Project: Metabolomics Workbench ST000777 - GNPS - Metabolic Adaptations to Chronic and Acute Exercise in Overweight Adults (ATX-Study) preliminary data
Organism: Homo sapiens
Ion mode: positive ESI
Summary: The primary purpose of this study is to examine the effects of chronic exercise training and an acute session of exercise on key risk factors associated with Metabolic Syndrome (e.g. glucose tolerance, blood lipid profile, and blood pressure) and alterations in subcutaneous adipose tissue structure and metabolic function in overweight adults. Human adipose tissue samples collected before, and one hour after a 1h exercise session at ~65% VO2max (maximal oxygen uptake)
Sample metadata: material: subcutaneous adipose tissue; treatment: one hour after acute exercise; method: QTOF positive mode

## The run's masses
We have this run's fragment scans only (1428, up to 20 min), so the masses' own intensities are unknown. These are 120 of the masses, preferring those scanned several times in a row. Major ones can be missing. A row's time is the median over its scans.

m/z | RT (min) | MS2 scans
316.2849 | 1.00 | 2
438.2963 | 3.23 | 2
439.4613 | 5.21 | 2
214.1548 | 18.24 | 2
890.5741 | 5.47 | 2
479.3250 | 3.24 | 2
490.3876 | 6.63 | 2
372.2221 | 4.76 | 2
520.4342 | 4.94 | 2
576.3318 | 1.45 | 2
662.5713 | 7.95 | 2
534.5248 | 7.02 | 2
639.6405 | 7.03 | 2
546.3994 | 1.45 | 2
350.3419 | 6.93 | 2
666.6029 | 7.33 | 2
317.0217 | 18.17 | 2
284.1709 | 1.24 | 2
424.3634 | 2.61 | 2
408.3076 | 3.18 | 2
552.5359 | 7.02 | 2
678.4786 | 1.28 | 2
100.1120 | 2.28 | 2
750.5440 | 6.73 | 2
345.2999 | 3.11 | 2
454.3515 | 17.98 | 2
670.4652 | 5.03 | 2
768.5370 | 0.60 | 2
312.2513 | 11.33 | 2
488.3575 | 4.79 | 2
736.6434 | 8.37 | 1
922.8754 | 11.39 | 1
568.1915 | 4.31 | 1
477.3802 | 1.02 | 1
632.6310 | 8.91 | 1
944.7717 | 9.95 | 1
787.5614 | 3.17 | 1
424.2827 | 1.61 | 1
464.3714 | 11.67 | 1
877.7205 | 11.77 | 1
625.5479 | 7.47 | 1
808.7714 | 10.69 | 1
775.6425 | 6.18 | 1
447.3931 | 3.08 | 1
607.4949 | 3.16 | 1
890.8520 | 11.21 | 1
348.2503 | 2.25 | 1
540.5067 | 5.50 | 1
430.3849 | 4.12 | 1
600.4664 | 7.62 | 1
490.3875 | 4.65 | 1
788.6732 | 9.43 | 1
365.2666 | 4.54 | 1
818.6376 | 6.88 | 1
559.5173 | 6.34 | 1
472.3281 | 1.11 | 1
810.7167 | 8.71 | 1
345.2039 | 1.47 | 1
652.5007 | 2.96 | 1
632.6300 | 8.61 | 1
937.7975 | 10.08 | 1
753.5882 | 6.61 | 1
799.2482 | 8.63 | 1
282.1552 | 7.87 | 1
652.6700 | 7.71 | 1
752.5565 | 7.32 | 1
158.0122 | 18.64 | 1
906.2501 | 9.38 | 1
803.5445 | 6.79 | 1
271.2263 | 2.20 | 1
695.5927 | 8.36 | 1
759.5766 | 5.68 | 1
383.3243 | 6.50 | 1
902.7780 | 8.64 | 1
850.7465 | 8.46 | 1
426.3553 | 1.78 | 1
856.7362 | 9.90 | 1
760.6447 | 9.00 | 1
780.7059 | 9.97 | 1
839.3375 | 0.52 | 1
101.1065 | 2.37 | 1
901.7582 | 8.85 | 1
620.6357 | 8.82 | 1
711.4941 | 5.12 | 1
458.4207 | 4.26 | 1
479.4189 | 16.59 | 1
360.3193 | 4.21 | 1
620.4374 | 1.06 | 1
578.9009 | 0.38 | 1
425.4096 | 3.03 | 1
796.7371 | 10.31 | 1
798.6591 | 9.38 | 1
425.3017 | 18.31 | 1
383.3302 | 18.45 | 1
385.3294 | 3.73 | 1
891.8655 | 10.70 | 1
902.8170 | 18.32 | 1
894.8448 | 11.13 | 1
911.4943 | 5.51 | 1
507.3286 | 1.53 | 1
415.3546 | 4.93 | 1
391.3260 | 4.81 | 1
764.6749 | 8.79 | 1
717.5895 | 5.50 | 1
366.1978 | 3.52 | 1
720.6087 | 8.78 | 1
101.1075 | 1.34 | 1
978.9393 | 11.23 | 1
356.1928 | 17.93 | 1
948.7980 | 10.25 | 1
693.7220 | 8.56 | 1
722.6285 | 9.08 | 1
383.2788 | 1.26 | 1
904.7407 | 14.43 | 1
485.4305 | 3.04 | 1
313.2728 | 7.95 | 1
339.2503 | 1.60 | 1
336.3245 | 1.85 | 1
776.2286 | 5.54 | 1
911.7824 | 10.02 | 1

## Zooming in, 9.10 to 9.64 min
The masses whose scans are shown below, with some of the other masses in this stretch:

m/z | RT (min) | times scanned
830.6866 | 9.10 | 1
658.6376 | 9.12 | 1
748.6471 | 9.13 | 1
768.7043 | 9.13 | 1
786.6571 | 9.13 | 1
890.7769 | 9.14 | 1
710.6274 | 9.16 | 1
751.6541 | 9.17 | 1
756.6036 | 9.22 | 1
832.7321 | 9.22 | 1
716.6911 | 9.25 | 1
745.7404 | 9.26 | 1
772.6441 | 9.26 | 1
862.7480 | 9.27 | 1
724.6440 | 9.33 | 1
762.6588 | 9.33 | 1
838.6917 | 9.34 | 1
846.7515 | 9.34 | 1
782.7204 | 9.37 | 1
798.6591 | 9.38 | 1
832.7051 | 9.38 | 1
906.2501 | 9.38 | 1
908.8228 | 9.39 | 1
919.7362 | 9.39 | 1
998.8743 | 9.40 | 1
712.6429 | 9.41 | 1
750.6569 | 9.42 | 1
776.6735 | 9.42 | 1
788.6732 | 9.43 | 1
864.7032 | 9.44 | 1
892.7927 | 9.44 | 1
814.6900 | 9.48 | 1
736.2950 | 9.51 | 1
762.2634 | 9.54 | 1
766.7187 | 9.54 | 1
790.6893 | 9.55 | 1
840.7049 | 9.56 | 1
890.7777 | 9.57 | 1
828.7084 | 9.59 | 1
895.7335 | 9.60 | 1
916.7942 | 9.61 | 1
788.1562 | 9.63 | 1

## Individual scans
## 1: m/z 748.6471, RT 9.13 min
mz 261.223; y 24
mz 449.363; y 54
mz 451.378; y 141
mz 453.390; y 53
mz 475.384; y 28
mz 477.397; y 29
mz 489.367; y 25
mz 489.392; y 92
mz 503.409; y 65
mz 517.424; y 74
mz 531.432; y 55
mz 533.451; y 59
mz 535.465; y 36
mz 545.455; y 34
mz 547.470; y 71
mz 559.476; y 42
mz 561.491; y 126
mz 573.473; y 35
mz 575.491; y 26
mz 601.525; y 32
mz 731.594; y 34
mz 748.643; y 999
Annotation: Ion formula C46H86NO6+; adduct and structure open. Class: Glycerolipids.
Assigned peaks: m/z 261.223 C18H29O+; m/z 449.363 C28H49O4+; m/z 451.378 C28H51O4+; m/z 477.397 C30H53O4+; m/z 489.392 C31H53O4+; m/z 503.409 C32H55O4+; m/z 517.424 C33H57O4+; m/z 545.455 C35H61O4+; m/z 547.470 C35H63O4+; m/z 561.491 C36H65O4+; m/z 573.473 C36H63NO4+•; m/z 575.491 C36H65NO4+•; m/z 748.643 C46H86NO6+ (precursor)

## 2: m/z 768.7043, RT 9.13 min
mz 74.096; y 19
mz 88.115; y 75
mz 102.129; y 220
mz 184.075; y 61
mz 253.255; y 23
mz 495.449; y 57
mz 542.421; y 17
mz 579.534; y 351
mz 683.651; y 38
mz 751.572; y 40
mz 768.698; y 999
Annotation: Ion formula probably C47H94NO6+. Class: Glycerolipids.
Assigned peaks: m/z 579.534 C37H71O4+; m/z 683.651 C43H87O5+

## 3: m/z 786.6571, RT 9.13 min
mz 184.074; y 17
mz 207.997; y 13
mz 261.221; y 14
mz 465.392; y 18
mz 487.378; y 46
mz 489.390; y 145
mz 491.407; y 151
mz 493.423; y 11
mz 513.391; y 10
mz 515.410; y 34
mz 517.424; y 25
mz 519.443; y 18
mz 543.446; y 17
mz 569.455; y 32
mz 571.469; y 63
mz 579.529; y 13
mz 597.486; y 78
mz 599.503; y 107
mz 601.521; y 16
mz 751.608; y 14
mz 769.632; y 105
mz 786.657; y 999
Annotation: Lipid: TG 46:5 (C49H84O6, [M+NH4]+).
Assigned peaks: m/z 261.221 C18H29O+; m/z 465.392 C29H53O4+; m/z 487.378 C31H51O4+; m/z 491.407 C31H55O4+; m/z 493.423 C31H57O4+; m/z 515.410 C33H55O4+; m/z 517.424 C33H57O4+; m/z 519.443 C33H59O4+; m/z 569.455 C37H61O4+; m/z 597.486 C39H65O4+; m/z 599.503 C39H67O4+; m/z 601.521 C39H69O4+; m/z 769.632 C49H85O6+; m/z 786.657 C49H88NO6+ (precursor)

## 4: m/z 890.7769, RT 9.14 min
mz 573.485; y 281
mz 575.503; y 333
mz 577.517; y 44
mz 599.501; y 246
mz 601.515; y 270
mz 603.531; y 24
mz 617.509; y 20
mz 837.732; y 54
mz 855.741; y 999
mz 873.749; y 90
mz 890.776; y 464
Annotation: Likely formula C55H100O7 ([M+NH4]+, ion C55H104NO7+). Class: Glycerolipids.
Assigned peaks: m/z 573.485 C37H65O4+; m/z 575.503 C37H67O4+; m/z 577.517 C37H69O4+; m/z 837.732 C55H97O5+; m/z 855.741 C55H99O6+; m/z 873.749 C55H101O7+; m/z 890.776 C55H104NO7+ (precursor)

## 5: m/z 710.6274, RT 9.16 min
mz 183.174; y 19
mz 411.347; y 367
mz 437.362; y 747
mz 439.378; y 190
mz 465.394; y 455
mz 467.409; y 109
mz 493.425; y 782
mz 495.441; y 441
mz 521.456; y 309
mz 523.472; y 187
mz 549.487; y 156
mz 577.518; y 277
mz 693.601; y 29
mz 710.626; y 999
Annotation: triacylglycerol; TG 40:1; C43H80O6; [M+NH4]+. Sum composition; the individual chains are not resolved.
Assigned peaks: m/z 411.347 C25H47O4+; m/z 437.362 C27H49O4+; m/z 439.378 C27H51O4+; m/z 465.394 C29H53O4+; m/z 467.409 C29H55O4+; m/z 493.425 C31H57O4+; m/z 495.441 C31H59O4+; m/z 521.456 C33H61O4+; m/z 523.472 C33H63O4+; m/z 549.487 C35H65O4+; m/z 577.518 C37H69O4+; m/z 710.626 C43H84NO6+ (precursor)

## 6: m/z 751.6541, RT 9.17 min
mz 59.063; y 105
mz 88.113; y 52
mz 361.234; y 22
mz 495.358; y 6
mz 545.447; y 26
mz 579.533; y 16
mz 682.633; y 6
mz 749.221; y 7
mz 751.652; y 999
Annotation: Ion formula C45H87N2O6+; adduct and structure open. Another ion of the same compound would help confirm this.

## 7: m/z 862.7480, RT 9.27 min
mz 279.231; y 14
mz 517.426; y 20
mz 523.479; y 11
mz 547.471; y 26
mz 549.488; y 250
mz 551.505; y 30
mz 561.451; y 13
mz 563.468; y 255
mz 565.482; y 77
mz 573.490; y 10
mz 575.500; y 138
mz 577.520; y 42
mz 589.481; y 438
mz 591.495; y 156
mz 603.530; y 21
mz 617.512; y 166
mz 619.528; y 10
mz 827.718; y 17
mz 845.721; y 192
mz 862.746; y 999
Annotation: Likely formula C53H96O7 ([M+NH4]+, ion C53H100NO7+). Class: Glycerolipids.
Assigned peaks: m/z 517.426 C33H57O4+; m/z 547.471 C35H63O4+; m/z 549.488 C35H65O4+; m/z 551.505 C35H67O4+; m/z 563.468 C35H63O5+; m/z 565.482 C35H65O5+; m/z 577.520 C37H69O4+; m/z 589.481 C37H65O5+; m/z 591.495 C37H67O5+; m/z 617.512 C39H69O5+; m/z 845.721 C53H97O7+; m/z 862.746 C53H100NO7+ (precursor)

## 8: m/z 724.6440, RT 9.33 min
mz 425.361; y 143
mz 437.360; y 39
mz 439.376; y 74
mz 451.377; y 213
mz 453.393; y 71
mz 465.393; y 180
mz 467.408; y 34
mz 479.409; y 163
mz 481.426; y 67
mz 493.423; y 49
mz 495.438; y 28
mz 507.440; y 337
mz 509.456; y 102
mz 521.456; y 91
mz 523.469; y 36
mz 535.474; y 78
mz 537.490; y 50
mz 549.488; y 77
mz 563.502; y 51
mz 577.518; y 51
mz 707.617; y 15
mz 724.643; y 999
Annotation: Lipid: TG 41:1 (C44H82O6, [M+NH4]+).
Assigned peaks: m/z 425.361 C26H49O4+; m/z 439.376 C27H51O4+; m/z 451.377 C28H51O4+; m/z 453.393 C28H53O4+; m/z 465.393 C29H53O4+; m/z 467.408 C29H55O4+; m/z 479.409 C30H55O4+; m/z 481.426 C30H57O4+; m/z 493.423 C31H57O4+; m/z 507.440 C32H59O4+; m/z 509.456 C32H61O4+; m/z 521.456 C33H61O4+; m/z 523.469 C33H63O4+; m/z 535.474 C34H63O4+; m/z 537.490 C34H65O4+; m/z 549.488 C35H65O4+; m/z 563.502 C36H67O4+; m/z 577.518 C37H69O4+; m/z 707.617 C44H83O6+; m/z 724.643 C44H86NO6+ (precursor)

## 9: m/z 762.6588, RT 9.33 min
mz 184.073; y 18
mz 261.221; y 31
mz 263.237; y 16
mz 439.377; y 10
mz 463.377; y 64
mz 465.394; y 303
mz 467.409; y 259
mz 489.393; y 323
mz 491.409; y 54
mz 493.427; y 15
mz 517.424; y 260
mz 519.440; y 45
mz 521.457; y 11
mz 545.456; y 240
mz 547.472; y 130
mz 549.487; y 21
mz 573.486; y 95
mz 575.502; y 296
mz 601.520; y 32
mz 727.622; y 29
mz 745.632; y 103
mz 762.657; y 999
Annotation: [M+NH4]+ of TG 44:3, C47H84O6 (rule-based lipid annotation).
Assigned peaks: m/z 261.221 C18H29O+; m/z 263.237 C18H31O+; m/z 463.377 C29H51O4+; m/z 465.394 C29H53O4+; m/z 467.409 C29H55O4+; m/z 489.393 C31H53O4+; m/z 491.409 C31H55O4+; m/z 493.427 C31H57O4+; m/z 517.424 C33H57O4+; m/z 519.440 C33H59O4+; m/z 545.456 C35H61O4+; m/z 547.472 C35H63O4+; m/z 549.487 C35H65O4+; m/z 573.486 C37H65O4+; m/z 575.502 C37H67O4+; m/z 601.520 C39H69O4+; m/z 727.622 C47H83O5+; m/z 745.632 C47H85O6+; m/z 762.657 C47H88NO6+ (precursor)

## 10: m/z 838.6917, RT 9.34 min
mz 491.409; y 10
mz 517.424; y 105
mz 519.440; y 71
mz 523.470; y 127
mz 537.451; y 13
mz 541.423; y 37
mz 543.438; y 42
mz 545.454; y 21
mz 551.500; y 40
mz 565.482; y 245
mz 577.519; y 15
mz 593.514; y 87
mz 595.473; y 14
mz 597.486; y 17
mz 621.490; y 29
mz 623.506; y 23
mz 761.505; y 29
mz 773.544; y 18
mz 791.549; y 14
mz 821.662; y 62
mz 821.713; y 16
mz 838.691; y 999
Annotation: Lipid: TG 50:7 (C53H88O6, [M+NH4]+).
Assigned peaks: m/z 491.409 C31H55O4+; m/z 517.424 C33H57O4+; m/z 519.440 C33H59O4+; m/z 523.470 C33H63O4+; m/z 537.451 C33H61O5+; m/z 541.423 C35H57O4+; m/z 543.438 C35H59O4+; m/z 545.454 C35H61O4+; m/z 565.482 C35H65O5+; m/z 577.519 C37H69O4+; m/z 593.514 C37H69O5+; m/z 595.473 C39H63O4+; m/z 597.486 C39H65O4+; m/z 621.490 C41H65O4+; m/z 623.506 C41H67O4+; m/z 821.662 C53H89O6+; m/z 838.691 C53H92NO6+ (precursor)

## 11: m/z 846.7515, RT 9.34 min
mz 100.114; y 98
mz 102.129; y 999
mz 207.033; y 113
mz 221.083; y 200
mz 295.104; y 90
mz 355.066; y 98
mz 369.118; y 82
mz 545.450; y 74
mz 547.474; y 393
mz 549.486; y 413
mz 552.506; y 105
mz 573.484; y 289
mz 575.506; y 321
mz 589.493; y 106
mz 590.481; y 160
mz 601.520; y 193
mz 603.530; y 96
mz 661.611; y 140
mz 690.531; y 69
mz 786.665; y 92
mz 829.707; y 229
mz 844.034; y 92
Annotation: Ion formula C53H100NO6+; adduct and structure open.
Assigned peaks: m/z 547.474 C35H63O4+; m/z 549.486 C35H65O4+; m/z 575.506 C37H67O4+; m/z 590.481 C36H64NO5+; m/z 601.520 C39H69O4+; m/z 661.611 C43H81O4+

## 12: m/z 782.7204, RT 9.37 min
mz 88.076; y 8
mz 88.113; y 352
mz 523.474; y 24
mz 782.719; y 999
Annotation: Ion formula C48H96NO6+; adduct and structure open.

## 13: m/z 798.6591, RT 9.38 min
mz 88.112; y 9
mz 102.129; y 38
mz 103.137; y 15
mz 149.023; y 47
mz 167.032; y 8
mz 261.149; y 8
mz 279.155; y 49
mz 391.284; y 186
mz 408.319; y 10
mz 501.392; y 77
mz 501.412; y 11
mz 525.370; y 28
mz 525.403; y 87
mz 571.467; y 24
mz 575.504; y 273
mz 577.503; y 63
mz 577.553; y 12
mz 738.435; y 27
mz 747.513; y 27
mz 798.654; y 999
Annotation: Ion formula probably C48H89NNaO6+. Another ion of the same compound would help confirm this.
Assigned peaks: m/z 149.023 C8H5O3+; m/z 571.467 C35H64NaO4+; m/z 798.654 C48H89NNaO6+ (precursor)

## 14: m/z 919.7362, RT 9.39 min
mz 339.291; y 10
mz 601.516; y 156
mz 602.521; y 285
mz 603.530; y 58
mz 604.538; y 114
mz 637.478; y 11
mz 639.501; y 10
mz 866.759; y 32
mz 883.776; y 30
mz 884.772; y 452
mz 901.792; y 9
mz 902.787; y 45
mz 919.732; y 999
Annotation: Ion formula C57H100NaO7+; adduct and structure open. Another ion of the same compound would help confirm this.

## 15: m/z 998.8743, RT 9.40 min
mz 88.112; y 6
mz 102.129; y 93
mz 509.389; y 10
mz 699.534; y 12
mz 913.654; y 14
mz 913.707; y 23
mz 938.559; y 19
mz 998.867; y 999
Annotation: By mass alone: 102.129 C6H16N+, 88.112 C5H14N+. Formula: undetermined. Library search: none.

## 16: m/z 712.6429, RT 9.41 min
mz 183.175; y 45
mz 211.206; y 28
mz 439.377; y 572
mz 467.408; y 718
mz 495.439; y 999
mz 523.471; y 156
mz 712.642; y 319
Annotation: triacylglycerol; TG 40:0; C43H82O6; [M+NH4]+.
Assigned peaks: m/z 183.175 C12H23O+; m/z 439.377 C27H51O4+; m/z 467.408 C29H55O4+; m/z 495.439 C31H59O4+; m/z 523.471 C33H63O4+; m/z 712.642 C43H86NO6+ (precursor)

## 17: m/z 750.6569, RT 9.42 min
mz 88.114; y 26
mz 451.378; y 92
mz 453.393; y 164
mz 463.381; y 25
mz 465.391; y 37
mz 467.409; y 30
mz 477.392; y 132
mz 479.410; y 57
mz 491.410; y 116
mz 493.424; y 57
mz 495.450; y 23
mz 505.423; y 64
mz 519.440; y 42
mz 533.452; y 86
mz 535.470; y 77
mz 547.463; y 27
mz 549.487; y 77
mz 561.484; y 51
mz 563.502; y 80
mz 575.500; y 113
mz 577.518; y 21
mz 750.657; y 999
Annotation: Ion formula C46H88NO6+; adduct and structure open. Class: Glycerolipids.
Assigned peaks: m/z 451.378 C28H51O4+; m/z 453.393 C28H53O4+; m/z 463.381 C29H51O4+; m/z 467.409 C29H55O4+; m/z 477.392 C30H53O4+; m/z 479.410 C30H55O4+; m/z 491.410 C31H55O4+; m/z 493.424 C31H57O4+; m/z 505.423 C32H57O4+; m/z 519.440 C33H59O4+; m/z 535.470 C34H63O4+; m/z 547.463 C34H61NO4+•; m/z 549.487 C35H65O4+; m/z 563.502 C36H67O4+; m/z 575.500 C37H67O4+; m/z 577.518 C37H69O4+; m/z 750.657 C46H88NO6+ (precursor)

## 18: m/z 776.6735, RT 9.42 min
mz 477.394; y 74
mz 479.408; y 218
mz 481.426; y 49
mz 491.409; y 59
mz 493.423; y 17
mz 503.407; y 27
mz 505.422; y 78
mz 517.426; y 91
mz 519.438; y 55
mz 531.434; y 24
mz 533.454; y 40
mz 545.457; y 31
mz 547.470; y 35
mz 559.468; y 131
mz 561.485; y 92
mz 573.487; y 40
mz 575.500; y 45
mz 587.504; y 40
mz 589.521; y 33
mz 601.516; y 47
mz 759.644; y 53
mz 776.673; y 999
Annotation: triacylglycerol; TG 45:3; C48H86O6; [M+NH4]+.
Assigned peaks: m/z 477.394 C30H53O4+; m/z 479.408 C30H55O4+; m/z 481.426 C30H57O4+; m/z 491.409 C31H55O4+; m/z 493.423 C31H57O4+; m/z 517.426 C33H57O4+; m/z 519.438 C33H59O4+; m/z 533.454 C34H61O4+; m/z 545.457 C35H61O4+; m/z 547.470 C35H63O4+; m/z 561.485 C36H65O4+; m/z 573.487 C37H65O4+; m/z 587.504 C38H67O4+; m/z 589.521 C38H69O4+; m/z 601.516 C39H69O4+; m/z 776.673 C48H90NO6+ (precursor)

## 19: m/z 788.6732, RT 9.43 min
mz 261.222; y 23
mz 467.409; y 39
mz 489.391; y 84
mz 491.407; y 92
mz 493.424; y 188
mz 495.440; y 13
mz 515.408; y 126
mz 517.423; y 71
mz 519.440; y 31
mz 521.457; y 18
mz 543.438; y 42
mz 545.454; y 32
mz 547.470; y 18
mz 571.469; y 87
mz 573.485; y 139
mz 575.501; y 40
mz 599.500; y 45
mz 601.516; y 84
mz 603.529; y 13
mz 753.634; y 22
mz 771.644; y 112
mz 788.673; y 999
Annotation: [M+NH4]+ of TG 46:4, C49H86O6 (rule-based lipid annotation).
Assigned peaks: m/z 261.222 C18H29O+; m/z 467.409 C29H55O4+; m/z 489.391 C31H53O4+; m/z 491.407 C31H55O4+; m/z 493.424 C31H57O4+; m/z 495.440 C31H59O4+; m/z 515.408 C33H55O4+; m/z 517.423 C33H57O4+; m/z 519.440 C33H59O4+; m/z 521.457 C33H61O4+; m/z 543.438 C35H59O4+; m/z 545.454 C35H61O4+; m/z 547.470 C35H63O4+; m/z 571.469 C37H63O4+; m/z 573.485 C37H65O4+; m/z 575.501 C37H67O4+; m/z 599.500 C39H67O4+; m/z 601.516 C39H69O4+; m/z 788.673 C49H90NO6+ (precursor)

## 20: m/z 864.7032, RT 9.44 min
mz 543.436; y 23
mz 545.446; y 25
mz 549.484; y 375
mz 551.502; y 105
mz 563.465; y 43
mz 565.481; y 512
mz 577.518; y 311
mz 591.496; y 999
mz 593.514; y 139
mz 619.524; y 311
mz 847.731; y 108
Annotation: Ion formula probably C55H94NO6+.
Assigned peaks: m/z 551.502 C35H67O4+; m/z 563.465 C35H63O5+; m/z 565.481 C35H65O5+; m/z 577.518 C37H69O4+; m/z 591.496 C37H67O5+; m/z 593.514 C37H69O5+

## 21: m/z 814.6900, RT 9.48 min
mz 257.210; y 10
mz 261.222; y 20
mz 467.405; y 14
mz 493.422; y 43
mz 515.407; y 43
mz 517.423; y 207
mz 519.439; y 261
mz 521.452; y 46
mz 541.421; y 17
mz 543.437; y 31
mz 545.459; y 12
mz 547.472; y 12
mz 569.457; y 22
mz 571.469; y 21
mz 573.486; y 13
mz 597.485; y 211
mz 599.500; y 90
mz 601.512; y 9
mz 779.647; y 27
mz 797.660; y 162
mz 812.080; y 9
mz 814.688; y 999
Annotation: Level 3: TG 48:5 | C51H88O6 | [M+NH4]+.
Assigned peaks: m/z 261.222 C18H29O+; m/z 515.407 C33H55O4+; m/z 517.423 C33H57O4+; m/z 519.439 C33H59O4+; m/z 545.459 C35H61O4+; m/z 547.472 C35H63O4+; m/z 569.457 C37H61O4+; m/z 571.469 C37H63O4+; m/z 573.486 C37H65O4+; m/z 597.485 C39H65O4+; m/z 599.500 C39H67O4+; m/z 814.688 C51H92NO6+ (precursor)

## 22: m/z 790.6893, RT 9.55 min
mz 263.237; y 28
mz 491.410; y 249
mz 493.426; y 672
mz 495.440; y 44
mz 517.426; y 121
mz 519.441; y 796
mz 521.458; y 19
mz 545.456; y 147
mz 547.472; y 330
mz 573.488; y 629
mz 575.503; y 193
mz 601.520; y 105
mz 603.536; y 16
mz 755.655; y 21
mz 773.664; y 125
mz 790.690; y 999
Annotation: Lipid: TG 46:3 (C49H88O6, [M+NH4]+).
Assigned peaks: m/z 491.410 C31H55O4+; m/z 493.426 C31H57O4+; m/z 495.440 C31H59O4+; m/z 517.426 C33H57O4+; m/z 519.441 C33H59O4+; m/z 545.456 C35H61O4+; m/z 547.472 C35H63O4+; m/z 573.488 C37H65O4+; m/z 575.503 C37H67O4+; m/z 601.520 C39H69O4+; m/z 773.664 C49H89O6+; m/z 790.690 C49H92NO6+ (precursor)

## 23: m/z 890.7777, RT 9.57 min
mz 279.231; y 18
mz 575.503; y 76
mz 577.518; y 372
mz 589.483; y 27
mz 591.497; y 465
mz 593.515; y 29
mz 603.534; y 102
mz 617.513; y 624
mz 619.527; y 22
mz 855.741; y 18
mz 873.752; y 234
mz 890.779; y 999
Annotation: Ion formula probably C55H104NO7+.
Assigned peaks: m/z 575.503 C37H67O4+; m/z 577.518 C37H69O4+; m/z 589.483 C37H65O5+; m/z 591.497 C37H67O5+; m/z 593.515 C37H69O5+; m/z 603.534 C39H71O4+; m/z 617.513 C39H69O5+; m/z 873.752 C55H101O7+; m/z 890.779 C55H104NO7+ (precursor)

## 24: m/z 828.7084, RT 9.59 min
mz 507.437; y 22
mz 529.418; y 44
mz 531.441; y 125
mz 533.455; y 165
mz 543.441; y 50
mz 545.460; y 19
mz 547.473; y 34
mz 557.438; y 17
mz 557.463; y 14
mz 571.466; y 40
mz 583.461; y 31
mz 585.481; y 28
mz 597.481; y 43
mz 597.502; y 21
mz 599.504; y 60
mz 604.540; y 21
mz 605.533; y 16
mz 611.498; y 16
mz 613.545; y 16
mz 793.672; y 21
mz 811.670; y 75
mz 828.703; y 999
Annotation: Ion formula C52H94NO6+; adduct and structure open. Class: Glycerolipids.
Assigned peaks: m/z 531.441 C34H59O4+; m/z 533.455 C34H61O4+; m/z 543.441 C35H59O4+; m/z 545.460 C35H61O4+; m/z 547.473 C35H63O4+; m/z 583.461 C37H61NO4+•; m/z 599.504 C39H67O4+; m/z 604.540 C39H72O4+•; m/z 793.672 C52H89O5+; m/z 828.703 C52H94NO6+ (precursor)

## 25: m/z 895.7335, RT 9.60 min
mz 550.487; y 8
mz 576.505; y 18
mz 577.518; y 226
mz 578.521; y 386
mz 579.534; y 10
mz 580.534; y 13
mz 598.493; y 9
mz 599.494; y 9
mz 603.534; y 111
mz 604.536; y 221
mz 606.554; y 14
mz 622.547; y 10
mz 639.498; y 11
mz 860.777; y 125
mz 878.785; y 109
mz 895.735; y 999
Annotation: Ion formula probably C55H100NaO7+.

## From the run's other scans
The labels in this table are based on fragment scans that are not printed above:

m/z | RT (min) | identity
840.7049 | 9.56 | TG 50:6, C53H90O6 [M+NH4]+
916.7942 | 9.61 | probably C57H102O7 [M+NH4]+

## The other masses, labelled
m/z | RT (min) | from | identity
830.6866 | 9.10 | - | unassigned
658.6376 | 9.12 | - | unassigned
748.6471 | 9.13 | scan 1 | C46H86NO6+
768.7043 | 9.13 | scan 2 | tentatively C47H94NO6+
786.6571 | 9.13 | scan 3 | TG 46:5, C49H84O6 [M+NH4]+
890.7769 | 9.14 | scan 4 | probably C55H100O7 [M+NH4]+
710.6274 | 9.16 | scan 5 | TG 40:1, C43H80O6 [M+NH4]+
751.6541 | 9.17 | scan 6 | probably C45H87N2O6+
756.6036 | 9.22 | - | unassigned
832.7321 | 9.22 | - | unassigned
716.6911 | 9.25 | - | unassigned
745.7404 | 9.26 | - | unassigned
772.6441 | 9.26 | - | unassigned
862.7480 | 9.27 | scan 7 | probably C53H96O7 [M+NH4]+
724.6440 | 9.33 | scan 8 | TG 41:1, C44H82O6 [M+NH4]+
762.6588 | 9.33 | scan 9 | TG 44:3, C47H84O6 [M+NH4]+
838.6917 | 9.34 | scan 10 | TG 50:7, C53H88O6 [M+NH4]+
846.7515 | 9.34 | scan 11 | C53H100NO6+
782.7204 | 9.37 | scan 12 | probably C48H96NO6+
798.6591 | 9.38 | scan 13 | tentatively C48H89NNaO6+
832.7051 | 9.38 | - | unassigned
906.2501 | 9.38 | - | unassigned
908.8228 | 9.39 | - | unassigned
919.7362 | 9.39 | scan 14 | probably C57H100NaO7+
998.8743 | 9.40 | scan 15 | unassigned
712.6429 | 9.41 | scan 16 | TG 40:0, C43H82O6 [M+NH4]+
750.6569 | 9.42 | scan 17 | C46H88NO6+
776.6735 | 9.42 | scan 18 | TG 45:3, C48H86O6 [M+NH4]+
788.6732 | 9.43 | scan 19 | TG 46:4, C49H86O6 [M+NH4]+
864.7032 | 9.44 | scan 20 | tentatively C55H94NO6+
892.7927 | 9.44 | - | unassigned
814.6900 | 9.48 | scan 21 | TG 48:5, C51H88O6 [M+NH4]+
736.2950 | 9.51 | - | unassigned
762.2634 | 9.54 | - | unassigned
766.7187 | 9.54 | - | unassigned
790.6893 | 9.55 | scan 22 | TG 46:3, C49H88O6 [M+NH4]+
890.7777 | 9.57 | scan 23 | tentatively C55H104NO7+
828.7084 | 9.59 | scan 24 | C52H94NO6+
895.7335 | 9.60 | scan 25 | tentatively C55H100NaO7+
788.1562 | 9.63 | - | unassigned